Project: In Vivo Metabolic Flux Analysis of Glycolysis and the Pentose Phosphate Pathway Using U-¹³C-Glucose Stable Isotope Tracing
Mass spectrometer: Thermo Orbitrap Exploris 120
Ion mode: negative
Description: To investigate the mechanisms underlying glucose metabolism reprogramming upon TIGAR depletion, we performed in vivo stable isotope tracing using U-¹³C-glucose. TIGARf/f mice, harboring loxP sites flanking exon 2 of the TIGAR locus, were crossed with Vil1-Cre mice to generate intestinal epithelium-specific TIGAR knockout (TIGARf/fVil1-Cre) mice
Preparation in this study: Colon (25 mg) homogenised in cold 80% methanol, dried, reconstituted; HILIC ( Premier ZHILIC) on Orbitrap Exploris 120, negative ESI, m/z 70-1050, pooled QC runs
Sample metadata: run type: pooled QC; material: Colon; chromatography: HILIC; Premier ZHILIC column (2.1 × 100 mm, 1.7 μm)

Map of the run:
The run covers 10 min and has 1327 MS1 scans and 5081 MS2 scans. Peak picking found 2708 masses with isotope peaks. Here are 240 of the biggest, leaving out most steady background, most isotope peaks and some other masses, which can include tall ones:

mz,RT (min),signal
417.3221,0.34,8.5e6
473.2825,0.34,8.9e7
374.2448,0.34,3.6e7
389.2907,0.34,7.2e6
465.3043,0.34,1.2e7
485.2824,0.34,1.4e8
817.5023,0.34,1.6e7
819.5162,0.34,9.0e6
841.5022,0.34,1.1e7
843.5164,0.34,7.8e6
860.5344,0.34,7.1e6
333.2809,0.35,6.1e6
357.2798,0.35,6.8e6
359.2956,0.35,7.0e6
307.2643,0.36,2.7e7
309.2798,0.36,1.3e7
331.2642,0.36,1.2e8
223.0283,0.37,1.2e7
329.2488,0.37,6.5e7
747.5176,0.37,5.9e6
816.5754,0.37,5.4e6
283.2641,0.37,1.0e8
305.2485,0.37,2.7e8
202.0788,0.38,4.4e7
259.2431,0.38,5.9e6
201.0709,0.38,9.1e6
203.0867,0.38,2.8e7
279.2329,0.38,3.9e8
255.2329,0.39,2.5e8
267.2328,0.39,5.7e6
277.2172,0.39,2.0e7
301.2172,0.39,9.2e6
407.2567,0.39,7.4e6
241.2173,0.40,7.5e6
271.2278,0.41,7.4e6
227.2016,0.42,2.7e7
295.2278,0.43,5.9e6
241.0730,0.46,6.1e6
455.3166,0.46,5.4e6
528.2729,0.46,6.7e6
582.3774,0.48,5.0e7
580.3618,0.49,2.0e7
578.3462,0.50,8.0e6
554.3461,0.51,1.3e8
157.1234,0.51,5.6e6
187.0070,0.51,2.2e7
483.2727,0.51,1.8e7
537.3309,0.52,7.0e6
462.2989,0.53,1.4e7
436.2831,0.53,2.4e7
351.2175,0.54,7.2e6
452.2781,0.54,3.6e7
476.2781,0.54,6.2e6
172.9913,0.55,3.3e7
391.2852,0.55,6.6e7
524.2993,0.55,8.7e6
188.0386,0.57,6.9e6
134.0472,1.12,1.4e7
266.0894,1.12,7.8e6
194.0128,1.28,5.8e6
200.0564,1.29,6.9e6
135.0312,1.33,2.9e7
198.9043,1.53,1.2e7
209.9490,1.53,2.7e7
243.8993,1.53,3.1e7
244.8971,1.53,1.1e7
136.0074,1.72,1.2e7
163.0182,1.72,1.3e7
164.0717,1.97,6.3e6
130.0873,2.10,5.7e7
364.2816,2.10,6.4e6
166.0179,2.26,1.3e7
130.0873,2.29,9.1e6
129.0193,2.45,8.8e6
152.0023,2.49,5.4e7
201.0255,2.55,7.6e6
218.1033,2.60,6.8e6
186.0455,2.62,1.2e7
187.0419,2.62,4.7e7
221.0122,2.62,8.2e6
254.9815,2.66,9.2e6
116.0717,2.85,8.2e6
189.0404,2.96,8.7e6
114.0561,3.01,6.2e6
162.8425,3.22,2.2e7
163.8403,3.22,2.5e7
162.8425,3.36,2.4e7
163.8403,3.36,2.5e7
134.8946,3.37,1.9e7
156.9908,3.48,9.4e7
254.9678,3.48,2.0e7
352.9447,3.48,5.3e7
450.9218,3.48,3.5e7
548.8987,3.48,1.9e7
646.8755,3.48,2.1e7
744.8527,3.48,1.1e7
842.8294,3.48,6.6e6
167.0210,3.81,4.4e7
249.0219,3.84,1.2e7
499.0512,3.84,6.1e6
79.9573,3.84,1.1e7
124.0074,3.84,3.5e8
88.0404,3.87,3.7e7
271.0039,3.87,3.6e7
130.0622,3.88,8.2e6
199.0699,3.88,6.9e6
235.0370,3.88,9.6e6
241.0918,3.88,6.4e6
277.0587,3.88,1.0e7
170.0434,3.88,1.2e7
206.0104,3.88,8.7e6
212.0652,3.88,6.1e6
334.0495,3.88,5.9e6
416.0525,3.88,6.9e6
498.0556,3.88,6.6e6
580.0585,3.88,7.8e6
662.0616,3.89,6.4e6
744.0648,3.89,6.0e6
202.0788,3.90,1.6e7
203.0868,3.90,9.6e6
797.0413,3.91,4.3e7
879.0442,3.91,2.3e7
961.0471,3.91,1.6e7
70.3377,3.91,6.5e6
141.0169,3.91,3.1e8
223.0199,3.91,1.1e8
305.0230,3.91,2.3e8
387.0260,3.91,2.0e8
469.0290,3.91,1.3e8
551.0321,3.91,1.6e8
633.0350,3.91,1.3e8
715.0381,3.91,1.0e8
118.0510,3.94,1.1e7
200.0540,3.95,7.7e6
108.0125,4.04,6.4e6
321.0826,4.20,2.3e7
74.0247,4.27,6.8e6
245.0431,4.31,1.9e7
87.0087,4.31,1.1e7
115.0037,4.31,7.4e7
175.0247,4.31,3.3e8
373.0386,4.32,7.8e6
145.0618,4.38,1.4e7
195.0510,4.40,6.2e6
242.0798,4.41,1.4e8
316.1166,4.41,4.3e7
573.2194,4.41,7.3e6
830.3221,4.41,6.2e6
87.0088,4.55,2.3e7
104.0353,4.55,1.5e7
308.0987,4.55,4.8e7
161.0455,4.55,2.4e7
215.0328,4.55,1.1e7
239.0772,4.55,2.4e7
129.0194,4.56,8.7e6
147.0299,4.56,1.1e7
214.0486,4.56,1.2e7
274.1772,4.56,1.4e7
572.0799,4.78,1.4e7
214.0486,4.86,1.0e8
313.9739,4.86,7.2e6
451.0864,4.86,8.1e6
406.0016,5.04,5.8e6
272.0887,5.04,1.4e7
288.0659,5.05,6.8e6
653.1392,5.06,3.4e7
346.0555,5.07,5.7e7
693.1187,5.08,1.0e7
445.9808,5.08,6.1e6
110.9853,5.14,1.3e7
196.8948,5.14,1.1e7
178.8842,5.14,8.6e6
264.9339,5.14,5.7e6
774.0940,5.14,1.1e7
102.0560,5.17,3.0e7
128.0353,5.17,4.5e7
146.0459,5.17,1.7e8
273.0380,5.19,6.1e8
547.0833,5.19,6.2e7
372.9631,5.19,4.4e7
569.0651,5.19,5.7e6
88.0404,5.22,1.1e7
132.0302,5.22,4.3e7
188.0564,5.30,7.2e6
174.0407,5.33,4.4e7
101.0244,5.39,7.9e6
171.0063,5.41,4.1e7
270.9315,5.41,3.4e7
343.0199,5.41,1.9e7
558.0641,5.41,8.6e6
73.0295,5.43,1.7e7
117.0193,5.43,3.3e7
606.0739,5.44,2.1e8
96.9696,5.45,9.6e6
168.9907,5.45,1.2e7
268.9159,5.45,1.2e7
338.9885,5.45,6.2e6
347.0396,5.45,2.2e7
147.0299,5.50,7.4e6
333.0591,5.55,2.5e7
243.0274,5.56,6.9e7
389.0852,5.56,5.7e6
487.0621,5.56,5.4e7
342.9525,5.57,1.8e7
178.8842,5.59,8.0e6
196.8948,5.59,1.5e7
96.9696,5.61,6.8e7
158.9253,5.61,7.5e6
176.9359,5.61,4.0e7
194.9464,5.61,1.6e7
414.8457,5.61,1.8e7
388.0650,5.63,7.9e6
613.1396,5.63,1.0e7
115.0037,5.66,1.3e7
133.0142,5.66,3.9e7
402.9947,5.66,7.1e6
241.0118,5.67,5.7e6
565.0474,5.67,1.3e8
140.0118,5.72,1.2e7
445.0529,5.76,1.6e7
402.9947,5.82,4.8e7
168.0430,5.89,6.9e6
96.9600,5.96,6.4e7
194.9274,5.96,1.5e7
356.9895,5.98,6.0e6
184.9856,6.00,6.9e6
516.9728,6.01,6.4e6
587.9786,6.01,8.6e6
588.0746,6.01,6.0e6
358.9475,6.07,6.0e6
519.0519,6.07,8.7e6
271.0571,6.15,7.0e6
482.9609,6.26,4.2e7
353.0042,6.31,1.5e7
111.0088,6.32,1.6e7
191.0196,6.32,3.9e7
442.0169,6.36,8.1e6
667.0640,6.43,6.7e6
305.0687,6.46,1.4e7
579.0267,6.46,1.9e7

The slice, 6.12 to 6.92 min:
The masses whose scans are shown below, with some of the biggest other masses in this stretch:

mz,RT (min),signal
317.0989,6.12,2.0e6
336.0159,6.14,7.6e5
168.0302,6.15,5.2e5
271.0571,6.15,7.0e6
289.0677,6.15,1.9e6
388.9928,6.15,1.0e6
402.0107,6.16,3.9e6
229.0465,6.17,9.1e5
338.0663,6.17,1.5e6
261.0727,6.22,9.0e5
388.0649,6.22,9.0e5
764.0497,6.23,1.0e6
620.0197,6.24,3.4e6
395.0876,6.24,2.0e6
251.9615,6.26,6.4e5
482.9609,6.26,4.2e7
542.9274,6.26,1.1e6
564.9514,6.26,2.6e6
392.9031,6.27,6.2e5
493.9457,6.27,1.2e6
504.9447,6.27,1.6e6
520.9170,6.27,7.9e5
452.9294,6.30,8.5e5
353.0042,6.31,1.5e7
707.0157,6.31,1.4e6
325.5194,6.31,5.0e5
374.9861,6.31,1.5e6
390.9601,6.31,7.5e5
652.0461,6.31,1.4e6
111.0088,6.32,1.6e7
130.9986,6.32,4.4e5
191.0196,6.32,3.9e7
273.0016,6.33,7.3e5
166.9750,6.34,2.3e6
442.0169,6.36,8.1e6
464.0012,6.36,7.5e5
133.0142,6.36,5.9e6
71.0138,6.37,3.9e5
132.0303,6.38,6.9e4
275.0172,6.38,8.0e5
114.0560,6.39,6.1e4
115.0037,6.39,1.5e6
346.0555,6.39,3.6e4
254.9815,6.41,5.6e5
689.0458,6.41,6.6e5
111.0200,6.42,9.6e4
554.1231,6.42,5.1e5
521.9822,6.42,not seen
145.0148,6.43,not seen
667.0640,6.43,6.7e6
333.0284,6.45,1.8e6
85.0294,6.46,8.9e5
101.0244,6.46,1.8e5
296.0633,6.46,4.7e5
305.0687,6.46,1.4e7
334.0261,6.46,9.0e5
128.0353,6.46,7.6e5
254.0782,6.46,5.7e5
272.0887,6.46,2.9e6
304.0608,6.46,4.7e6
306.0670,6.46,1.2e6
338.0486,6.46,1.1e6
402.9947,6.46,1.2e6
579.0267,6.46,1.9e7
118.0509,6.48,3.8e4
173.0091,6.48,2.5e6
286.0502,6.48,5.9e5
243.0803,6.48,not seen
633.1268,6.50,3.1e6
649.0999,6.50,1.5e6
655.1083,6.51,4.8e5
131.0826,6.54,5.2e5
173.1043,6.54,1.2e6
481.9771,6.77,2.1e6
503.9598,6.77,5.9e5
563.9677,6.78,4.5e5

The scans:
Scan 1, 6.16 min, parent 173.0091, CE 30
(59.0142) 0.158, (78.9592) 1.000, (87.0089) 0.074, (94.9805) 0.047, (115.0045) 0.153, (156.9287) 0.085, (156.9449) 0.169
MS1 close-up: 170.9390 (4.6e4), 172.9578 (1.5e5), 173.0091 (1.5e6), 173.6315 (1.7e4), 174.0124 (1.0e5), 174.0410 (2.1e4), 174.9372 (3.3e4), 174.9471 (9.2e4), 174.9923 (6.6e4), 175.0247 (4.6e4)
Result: Tentative composition C6H5O6-. Some main peaks are unassigned, so the spectrum may be mixed.

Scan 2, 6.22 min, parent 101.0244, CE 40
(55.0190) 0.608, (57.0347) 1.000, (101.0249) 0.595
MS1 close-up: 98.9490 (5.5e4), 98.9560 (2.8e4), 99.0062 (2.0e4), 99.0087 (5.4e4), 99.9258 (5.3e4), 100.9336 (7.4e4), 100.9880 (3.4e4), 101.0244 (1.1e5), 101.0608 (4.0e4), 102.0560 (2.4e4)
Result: Ion formula C4H5O3-; adduct and structure open. Confidence 0.99.
Assigned peaks:
55.0190 C3H3O- (loss of CH2O2)
57.0347 C3H5O- (loss of CO2)
101.0249 C4H5O3- precursor

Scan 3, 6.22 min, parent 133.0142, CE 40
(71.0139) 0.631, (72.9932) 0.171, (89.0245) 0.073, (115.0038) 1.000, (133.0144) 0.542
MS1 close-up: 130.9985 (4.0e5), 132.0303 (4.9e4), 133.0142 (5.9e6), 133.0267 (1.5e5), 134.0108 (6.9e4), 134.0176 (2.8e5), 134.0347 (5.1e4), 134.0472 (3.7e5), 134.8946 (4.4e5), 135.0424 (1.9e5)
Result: Ion formula C4H5O5-; adduct and structure open. Confidence 1.00. Class: Hydroxy acids and derivatives.
Assigned peaks:
71.0139 C3H3O2- (loss of CH2O3)
72.9932 C2HO3- (loss of C2H4O2)
89.0245 C3H5O3- (loss of CO2)
115.0038 C4H3O4- (loss of H2O)
133.0144 C4H5O5- precursor

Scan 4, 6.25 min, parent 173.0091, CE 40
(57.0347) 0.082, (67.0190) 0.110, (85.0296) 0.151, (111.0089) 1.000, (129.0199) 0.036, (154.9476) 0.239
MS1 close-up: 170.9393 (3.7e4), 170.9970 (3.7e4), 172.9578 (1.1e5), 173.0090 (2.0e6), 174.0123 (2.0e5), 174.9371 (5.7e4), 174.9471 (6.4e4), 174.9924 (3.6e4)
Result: Ion formula C6H5O6-; adduct and structure open. Confidence 1.00. Class: Carboxylic acids and derivatives.
Assigned peaks:
57.0347 C3H5O- (loss of C3O5)
67.0190 C4H3O- (loss of C2H2O5)
85.0296 C4H5O2- (loss of C2O4)
111.0089 C5H3O3- (loss of CH2O3)

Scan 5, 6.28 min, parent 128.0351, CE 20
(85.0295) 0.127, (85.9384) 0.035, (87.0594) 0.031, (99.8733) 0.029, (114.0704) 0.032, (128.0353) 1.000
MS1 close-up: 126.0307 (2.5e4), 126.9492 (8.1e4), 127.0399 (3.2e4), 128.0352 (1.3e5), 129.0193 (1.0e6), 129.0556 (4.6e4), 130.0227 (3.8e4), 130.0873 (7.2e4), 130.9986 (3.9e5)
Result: Ion formula C5H6NO3-; adduct and structure open. Confidence 0.92.
Assigned peaks:
85.0295 C4H5O2- (loss of HNCO)
128.0353 C5H6NO3- precursor

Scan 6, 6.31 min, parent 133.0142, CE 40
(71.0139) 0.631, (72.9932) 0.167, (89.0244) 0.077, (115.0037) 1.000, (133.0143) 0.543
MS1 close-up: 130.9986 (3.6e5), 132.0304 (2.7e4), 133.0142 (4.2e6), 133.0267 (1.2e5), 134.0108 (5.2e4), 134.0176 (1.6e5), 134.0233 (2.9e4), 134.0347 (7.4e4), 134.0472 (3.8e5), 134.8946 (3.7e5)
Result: [M-H]-, C4H6O5, C(O)(CC(=O)O)C(=O)O, Malic acid [level 2].
Assigned peaks:
71.0139 C3H3O2- (loss of CH2O3)
72.9932 C2HO3- (loss of C2H4O2)
89.0244 C3H5O3- (loss of CO2)
115.0037 C4H3O4- (loss of H2O)
133.0143 C4H5O5- precursor

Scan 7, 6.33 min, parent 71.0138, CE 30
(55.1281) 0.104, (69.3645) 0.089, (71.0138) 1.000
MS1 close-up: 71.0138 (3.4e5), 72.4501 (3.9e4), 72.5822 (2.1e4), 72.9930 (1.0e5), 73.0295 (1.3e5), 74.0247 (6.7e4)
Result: Tentative composition C3H3O2-. A better scan would help confirm this.

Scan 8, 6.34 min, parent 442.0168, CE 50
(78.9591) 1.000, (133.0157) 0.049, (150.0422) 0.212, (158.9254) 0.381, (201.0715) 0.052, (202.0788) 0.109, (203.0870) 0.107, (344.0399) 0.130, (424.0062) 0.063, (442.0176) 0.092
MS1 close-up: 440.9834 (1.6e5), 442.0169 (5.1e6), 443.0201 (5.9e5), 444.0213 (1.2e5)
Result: [M-H]- of Guanosine diphosphate (C10H15N5O11P2); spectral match. Nc1nc(=O)c2ncn(C3OC(COP(=O)(O)OP(=O)(O)O)C(O)C3O)c2[nH]1.
Assigned peaks:
78.9591 O3P- metaphosphate
150.0422 C5H4N5O- from *n1cnc2c(=O)nc(N)[nH]c21
344.0399 C10H11N5O7P- from *P(=O)(O)OCC1OC(n2cnc3c(=O)nc(N)[nH]c32)C(O)C1O
424.0062 C10H12N5O10P2- (loss of H2O)
442.0176 C10H14N5O11P2- precursor

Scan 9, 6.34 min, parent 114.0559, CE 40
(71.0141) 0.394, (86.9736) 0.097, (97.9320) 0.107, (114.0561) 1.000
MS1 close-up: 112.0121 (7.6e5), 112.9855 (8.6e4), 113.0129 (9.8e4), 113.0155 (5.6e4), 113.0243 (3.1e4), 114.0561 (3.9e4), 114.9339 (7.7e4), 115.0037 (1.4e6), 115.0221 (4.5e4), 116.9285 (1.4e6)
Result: Ion formula C5H8NO2-; adduct and structure open. Confidence 0.97.
Assigned peaks:
71.0141 C3H3O2- (loss of C2H5N)
114.0561 C5H8NO2- precursor

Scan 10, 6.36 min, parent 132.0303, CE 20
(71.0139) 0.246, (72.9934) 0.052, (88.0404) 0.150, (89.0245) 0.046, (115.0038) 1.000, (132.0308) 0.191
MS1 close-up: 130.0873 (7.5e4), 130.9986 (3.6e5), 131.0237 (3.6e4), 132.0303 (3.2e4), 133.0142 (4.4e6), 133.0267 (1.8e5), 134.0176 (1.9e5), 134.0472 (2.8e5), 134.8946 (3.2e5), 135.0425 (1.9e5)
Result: Aspartic acid, NC(CC(=O)O)C(=O)O; C4H7NO4, [M-H]-. No standard was run. Confidence 0.95. Class: Carboxylic acids and derivatives.
Structure candidates for C4H7NO4 [M-H]-, most likely first:
Aspartic acid, NC(CC(=O)O)C(=O)O (0.95)
not listed (0.05)
Assigned peaks:
71.0139 C3H3O2- (loss of CH3NO2)
72.9934 C2HO3- (loss of C2H5NO)
88.0404 C3H6NO2- (loss of CO2)
89.0245 C3H5O3- (loss of HNCO)
115.0038 C4H3O4- (loss of NH3)
132.0308 C4H6NO4- precursor

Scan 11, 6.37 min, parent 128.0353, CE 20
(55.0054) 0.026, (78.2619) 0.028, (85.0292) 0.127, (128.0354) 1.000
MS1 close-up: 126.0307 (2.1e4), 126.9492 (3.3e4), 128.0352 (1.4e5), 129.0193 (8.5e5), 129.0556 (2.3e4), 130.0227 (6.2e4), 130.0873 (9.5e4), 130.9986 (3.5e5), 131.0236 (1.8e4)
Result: Ion formula C5H6NO3-; adduct and structure open. A better scan would help confirm this. Confidence 0.98.
Assigned peaks:
85.0292 C4H5O2- (loss of HNCO)
128.0354 C5H6NO3- precursor

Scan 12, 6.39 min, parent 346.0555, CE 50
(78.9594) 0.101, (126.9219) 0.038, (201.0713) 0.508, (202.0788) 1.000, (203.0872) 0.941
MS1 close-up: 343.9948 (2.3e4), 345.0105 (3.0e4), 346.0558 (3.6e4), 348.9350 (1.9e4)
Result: Tentative composition C10H13N5O7P-. Some main peaks are unassigned, so the spectrum may be mixed.

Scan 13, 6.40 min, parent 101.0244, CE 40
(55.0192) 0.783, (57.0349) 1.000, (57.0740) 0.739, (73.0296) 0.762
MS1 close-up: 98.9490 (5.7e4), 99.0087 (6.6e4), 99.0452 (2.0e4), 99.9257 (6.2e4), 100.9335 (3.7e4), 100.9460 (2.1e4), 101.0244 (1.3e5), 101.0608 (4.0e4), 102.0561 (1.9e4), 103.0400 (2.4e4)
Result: Ion formula C4H5O3-; adduct and structure open. Confidence 1.00.
Assigned peaks:
55.0192 C3H3O- (loss of CH2O2)
57.0349 C3H5O- (loss of CO2)
73.0296 C3H5O2- (loss of CO)

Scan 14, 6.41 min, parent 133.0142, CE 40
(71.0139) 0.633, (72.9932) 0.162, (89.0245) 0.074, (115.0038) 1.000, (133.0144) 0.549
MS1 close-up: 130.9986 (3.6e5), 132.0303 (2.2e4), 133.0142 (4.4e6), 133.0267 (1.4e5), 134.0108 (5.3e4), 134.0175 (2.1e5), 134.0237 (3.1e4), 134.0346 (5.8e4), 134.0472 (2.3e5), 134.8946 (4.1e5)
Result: Ion formula C4H5O5-; adduct and structure open. Confidence 1.00. Class: Hydroxy acids and derivatives.
Assigned peaks:
71.0139 C3H3O2- (loss of CH2O3)
72.9932 C2HO3- (loss of C2H4O2)
89.0245 C3H5O3- (loss of CO2)
115.0038 C4H3O4- (loss of H2O)
133.0144 C4H5O5- precursor

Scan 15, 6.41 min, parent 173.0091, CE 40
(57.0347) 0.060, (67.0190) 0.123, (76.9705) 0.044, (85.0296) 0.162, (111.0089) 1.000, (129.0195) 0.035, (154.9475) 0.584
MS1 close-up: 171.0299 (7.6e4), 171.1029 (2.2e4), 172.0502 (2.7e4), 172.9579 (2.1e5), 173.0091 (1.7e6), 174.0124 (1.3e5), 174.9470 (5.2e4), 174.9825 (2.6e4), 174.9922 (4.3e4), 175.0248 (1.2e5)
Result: C6H5O6-; most likely C6H6O6 as [M-H]-. No structure assigned. Confidence 0.96. Class: Carboxylic acids and derivatives.
Assigned peaks:
57.0347 C3H5O- (loss of C3O5)
67.0190 C4H3O- (loss of C2H2O5)
85.0296 C4H5O2- (loss of C2O4)
111.0089 C5H3O3- (loss of CH2O3)

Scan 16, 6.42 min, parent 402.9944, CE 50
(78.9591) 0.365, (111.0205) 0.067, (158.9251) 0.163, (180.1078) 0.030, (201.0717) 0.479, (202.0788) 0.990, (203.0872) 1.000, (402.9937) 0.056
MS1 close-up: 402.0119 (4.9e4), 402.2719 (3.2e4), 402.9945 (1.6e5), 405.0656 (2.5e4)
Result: Ion formula C9H13N2O12P2-; adduct and structure open. Some main peaks are unassigned, so the spectrum may be mixed.

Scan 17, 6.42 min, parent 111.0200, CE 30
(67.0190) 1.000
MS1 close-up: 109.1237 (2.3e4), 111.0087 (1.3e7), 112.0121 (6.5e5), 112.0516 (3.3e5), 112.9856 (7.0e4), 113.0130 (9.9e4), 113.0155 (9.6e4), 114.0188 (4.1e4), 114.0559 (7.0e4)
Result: Ion formula C4H3N2O2-; adduct and structure open. A better scan would help confirm this. The spectrum may be mixed.

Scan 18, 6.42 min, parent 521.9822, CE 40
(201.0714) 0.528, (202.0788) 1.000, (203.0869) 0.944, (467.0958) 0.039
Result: Ion formula C10H15N5O14P3-; adduct and structure open.

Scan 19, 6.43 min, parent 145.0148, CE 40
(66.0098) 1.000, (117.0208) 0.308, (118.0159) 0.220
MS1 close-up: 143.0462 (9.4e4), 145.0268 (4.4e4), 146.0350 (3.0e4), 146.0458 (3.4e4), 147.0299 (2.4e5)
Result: Tentative composition C5H5O5-.

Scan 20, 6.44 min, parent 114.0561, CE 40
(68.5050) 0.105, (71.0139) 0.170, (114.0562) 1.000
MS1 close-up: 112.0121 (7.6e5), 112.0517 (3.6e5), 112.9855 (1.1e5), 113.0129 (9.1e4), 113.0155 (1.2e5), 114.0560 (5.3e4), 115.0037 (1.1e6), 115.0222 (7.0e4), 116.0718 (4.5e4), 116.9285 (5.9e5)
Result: Ion formula C5H8NO2-; adduct and structure open. A better scan would help confirm this. Confidence 0.95.
Assigned peaks:
71.0139 C3H3O2- (loss of C2H5N)
114.0562 C5H8NO2- precursor

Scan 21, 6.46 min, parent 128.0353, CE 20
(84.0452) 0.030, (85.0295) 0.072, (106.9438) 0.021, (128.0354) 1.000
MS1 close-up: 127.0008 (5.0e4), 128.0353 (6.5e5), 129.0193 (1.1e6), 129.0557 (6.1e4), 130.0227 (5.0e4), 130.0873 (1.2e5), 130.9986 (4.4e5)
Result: Ion formula C5H6NO3-; adduct and structure open. Confidence 1.00.
Assigned peaks:
84.0452 C4H6NO- (loss of CO2)
85.0295 C4H5O2- (loss of HNCO)
128.0354 C5H6NO3- precursor

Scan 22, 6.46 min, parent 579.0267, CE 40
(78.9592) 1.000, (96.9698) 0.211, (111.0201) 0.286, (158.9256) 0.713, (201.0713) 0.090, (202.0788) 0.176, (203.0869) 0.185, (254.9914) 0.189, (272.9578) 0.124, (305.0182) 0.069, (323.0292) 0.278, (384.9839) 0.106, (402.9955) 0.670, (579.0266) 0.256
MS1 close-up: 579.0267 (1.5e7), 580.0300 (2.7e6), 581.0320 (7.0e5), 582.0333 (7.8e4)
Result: [M-H]- of Uridine 5'-diphosphoglucuronic acid (C15H22N2O18P2); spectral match. O=C(O)C1OC(OP(=O)(O)OP(=O)(O)OCC2OC(n3ccc(=O)[nH]c3=O)C(O)C2O)C(O)C(O)C1O Stereochemistry is not determined.
Assigned peaks:
78.9592 O3P-
96.9698 H2O4P-
111.0201 C4H3N2O2-
254.9914 C6H8O9P-
305.0182 C9H10N2O8P-
323.0292 C9H12N2O9P-
384.9839 C9H11N2O11P2- (loss of C6H10O7)
402.9955 C9H13N2O12P2- (loss of C6H8O6)
579.0266 C15H21N2O18P2- precursor

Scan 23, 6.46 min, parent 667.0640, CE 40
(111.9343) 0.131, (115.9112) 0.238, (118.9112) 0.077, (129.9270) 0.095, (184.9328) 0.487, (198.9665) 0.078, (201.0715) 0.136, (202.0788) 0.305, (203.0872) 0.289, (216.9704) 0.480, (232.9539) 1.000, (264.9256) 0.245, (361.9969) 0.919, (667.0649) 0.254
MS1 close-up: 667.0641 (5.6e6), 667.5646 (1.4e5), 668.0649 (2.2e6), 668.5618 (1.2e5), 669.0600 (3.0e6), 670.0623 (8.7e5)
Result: Likely inorganic or metal-containing ion. Confidence 0.80.

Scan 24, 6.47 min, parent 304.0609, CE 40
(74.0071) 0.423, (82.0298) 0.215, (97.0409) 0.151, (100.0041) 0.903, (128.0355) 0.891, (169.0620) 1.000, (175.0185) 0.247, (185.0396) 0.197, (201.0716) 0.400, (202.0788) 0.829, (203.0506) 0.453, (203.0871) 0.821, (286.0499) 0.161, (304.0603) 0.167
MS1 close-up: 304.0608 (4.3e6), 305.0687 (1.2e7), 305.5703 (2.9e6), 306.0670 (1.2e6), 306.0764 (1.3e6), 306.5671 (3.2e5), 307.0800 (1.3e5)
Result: C10H14N3O6S-; most likely C10H15N3O6S as [M-H]-. No structure assigned. Confidence 0.99.
Structure candidates for C10H15N3O6S [M-H]-, most likely first:
NC(CCC(=O)NC(C=S)C(=O)NCC(=O)O)C(=O)O (in silico) (0.18)
not listed (0.82)
Assigned peaks:
74.0071 C2H4NS-
82.0298 C4H4NO-
97.0409 C4H5N2O-
100.0041 C3H2NO3-
128.0355 C5H6NO3- (loss of C5H8N2O3S)
169.0620 C7H9N2O3- (loss of C3H5NO3S)
175.0185 C5H7N2O3S- (loss of C5H7NO3)
185.0396 C7H9N2O2S- (loss of C3H5NO4)
203.0506 C7H11N2O3S- (loss of C3H3NO3)
286.0499 C10H12N3O5S- (loss of H2O)
304.0603 C10H14N3O6S- precursor

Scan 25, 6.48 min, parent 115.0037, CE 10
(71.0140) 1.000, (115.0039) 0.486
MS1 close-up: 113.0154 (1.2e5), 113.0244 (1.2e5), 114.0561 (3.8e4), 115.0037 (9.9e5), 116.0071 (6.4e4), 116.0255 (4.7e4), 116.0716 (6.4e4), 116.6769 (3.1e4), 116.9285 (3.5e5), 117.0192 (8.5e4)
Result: C4H3O4-; most likely C4H4O4 as [M-H]-. No structure assigned. Confidence 0.98.
Structure candidates for C4H4O4 [M-H]-, most likely first:
Fumaric acid, O=C(O)C=CC(=O)O (0.47)
2-methyl-3-oxooxirane-2-carboxylic acid, CC1(C(=O)O)OC1=O (0.06)
3-hydroxy-4-oxobut-2-enoic acid, O=CC(O)=CC(=O)O (0.06)
not listed (0.41)
Assigned peaks:
71.0140 C3H3O2- (loss of CO2)
115.0039 C4H3O4- precursor

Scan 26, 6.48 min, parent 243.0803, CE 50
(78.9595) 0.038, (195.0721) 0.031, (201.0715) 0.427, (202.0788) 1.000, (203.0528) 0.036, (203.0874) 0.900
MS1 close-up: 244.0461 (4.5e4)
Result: Tentative composition C18H11O-. Confidence 0.52.

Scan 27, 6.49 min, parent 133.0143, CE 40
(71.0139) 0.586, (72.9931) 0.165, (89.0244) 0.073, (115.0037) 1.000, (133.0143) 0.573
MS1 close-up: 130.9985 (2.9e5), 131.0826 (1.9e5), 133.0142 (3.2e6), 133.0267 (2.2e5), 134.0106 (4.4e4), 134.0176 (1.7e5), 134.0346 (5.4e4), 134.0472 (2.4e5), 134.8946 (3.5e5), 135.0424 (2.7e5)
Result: [M-H]-, C4H6O5, O=C(O)CC(O)C(=O)O, Malic acid [level 2].
Assigned peaks:
71.0139 C3H3O2- (loss of CH2O3)
72.9931 C2HO3- (loss of C2H4O2)
89.0244 C3H5O3- (loss of CO2)
115.0037 C4H3O4- (loss of H2O)
133.0143 C4H5O5- precursor

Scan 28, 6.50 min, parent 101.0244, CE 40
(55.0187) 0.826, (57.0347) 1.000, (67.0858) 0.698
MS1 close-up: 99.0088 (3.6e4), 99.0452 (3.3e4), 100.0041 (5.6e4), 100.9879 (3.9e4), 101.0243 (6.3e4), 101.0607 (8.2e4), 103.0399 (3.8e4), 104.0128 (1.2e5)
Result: Ion formula C4H5O3-; adduct and structure open. Confidence 0.99.
Assigned peaks:
55.0187 C3H3O- (loss of CH2O2)
57.0347 C3H5O- (loss of CO2)

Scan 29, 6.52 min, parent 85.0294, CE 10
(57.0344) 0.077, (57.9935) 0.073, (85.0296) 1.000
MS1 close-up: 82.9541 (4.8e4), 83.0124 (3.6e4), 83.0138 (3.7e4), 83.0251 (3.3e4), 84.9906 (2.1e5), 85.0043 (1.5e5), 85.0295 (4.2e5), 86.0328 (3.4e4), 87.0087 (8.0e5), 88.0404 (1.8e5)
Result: C4H5O2-; most likely C4H6O2 as [M-H]-. No structure assigned. Confidence 0.92.
Structure candidates for C4H6O2 [M-H]-, most likely first:
Methacrylic acid, C=C(C)C(=O)O (0.13)
Crotonic acid, CC=CC(=O)O (0.13)
Cyclopropane carboxylic acid, O=C(O)C1CC1 (0.10)
CC(=O)C(C)=O (0.03)
not listed (0.61)
Assigned peaks:
57.0344 C3H5O- (loss of CO)
85.0296 C4H5O2- precursor

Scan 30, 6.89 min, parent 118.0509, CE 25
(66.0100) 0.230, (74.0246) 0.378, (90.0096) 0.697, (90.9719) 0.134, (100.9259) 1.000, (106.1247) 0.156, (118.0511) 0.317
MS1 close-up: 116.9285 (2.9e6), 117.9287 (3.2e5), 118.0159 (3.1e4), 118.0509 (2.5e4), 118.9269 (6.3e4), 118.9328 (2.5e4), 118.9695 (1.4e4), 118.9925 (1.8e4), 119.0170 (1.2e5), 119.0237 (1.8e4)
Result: Ion formula C4H8NO3-; adduct and structure open. The spectrum may be mixed.

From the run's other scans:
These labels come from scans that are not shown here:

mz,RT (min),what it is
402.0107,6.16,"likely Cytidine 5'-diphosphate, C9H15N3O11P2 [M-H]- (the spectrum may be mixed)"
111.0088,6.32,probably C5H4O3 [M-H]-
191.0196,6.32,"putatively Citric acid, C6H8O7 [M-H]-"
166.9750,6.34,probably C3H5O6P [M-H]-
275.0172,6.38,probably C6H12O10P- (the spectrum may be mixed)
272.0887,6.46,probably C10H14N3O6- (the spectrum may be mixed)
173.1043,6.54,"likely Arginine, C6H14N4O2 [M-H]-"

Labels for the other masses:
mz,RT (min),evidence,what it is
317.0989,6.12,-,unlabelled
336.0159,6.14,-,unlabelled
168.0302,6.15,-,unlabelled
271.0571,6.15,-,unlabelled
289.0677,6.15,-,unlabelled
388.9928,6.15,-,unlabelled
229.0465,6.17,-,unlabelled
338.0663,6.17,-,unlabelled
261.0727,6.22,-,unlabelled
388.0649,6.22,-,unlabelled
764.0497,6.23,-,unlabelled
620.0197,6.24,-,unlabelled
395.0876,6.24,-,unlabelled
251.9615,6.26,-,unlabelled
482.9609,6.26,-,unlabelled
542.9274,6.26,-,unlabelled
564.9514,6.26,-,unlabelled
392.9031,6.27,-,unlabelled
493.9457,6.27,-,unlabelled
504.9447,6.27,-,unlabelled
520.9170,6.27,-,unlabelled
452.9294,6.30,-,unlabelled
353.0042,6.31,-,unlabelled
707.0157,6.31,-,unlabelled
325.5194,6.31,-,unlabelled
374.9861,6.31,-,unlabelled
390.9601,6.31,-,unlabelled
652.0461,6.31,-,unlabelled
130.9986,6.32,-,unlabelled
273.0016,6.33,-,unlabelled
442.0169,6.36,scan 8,"putatively Guanosine diphosphate, C10H15N5O11P2 [M-H]-"
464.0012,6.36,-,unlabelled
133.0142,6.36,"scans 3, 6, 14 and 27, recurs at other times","putatively Malic acid, C4H6O5 [M-H]- (perhaps background, or a peak's tail)"
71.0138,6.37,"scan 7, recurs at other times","tentatively C3H3O2- (perhaps background, or a peak's tail)"
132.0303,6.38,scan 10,"Aspartic acid, C4H7NO4 [M-H]-"
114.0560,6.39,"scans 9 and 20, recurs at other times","C5H8NO2- (perhaps background, or a peak's tail)"
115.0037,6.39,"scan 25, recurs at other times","probably C4H4O4 [M-H]- (perhaps background, or a peak's tail)"
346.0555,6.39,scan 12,tentatively C10H13N5O7P- (the spectrum may be mixed)
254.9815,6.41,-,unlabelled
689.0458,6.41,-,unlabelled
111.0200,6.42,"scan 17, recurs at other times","probably C4H3N2O2- (the spectrum may be mixed) (perhaps background, or a peak's tail)"
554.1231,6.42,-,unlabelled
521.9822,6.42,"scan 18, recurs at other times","probably C10H15N5O14P3- (not in the survey scan, so doubtful) (perhaps background, or a peak's tail)"
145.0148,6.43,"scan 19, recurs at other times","tentatively C5H5O5- (not in the survey scan, so doubtful) (perhaps background, or a peak's tail)"
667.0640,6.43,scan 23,probably an inorganic or metal-containing ion
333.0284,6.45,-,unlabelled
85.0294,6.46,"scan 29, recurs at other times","probably C4H6O2 [M-H]- (perhaps background, or a peak's tail)"
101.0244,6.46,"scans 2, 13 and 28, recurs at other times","C4H5O3- (perhaps background, or a peak's tail)"
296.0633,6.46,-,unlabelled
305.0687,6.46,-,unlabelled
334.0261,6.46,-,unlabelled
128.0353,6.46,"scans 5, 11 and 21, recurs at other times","C5H6NO3- (perhaps background, or a peak's tail)"
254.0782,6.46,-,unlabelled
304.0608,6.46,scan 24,probably C10H15N3O6S [M-H]-
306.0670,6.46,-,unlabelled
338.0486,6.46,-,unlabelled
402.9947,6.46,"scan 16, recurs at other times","probably C9H13N2O12P2- (the spectrum may be mixed) (perhaps background, or a peak's tail)"
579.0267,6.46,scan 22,"putatively Uridine 5'-diphosphoglucuronic acid or an isomer, C15H22N2O18P2 [M-H]-"
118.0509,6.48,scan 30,probably C4H8NO3- (the spectrum may be mixed)
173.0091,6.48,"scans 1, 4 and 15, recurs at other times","probably C6H6O6 [M-H]- (perhaps background, or a peak's tail)"
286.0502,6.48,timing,probably [M-H-H2O]- of the molecule that gives 304.0608 (C10H15N3O6S)
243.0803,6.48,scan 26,"tentatively C18H11O- (not in the survey scan, so doubtful)"
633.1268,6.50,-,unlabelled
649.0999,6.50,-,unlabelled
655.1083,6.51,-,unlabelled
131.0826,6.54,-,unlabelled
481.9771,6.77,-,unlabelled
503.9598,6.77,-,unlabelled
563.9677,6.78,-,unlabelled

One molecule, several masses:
- At 6.46 min, 2 masses probably come from one molecule, C10H15N3O6S: 304.0608 [M-H]- and 286.0502 [M-H-H2O]-.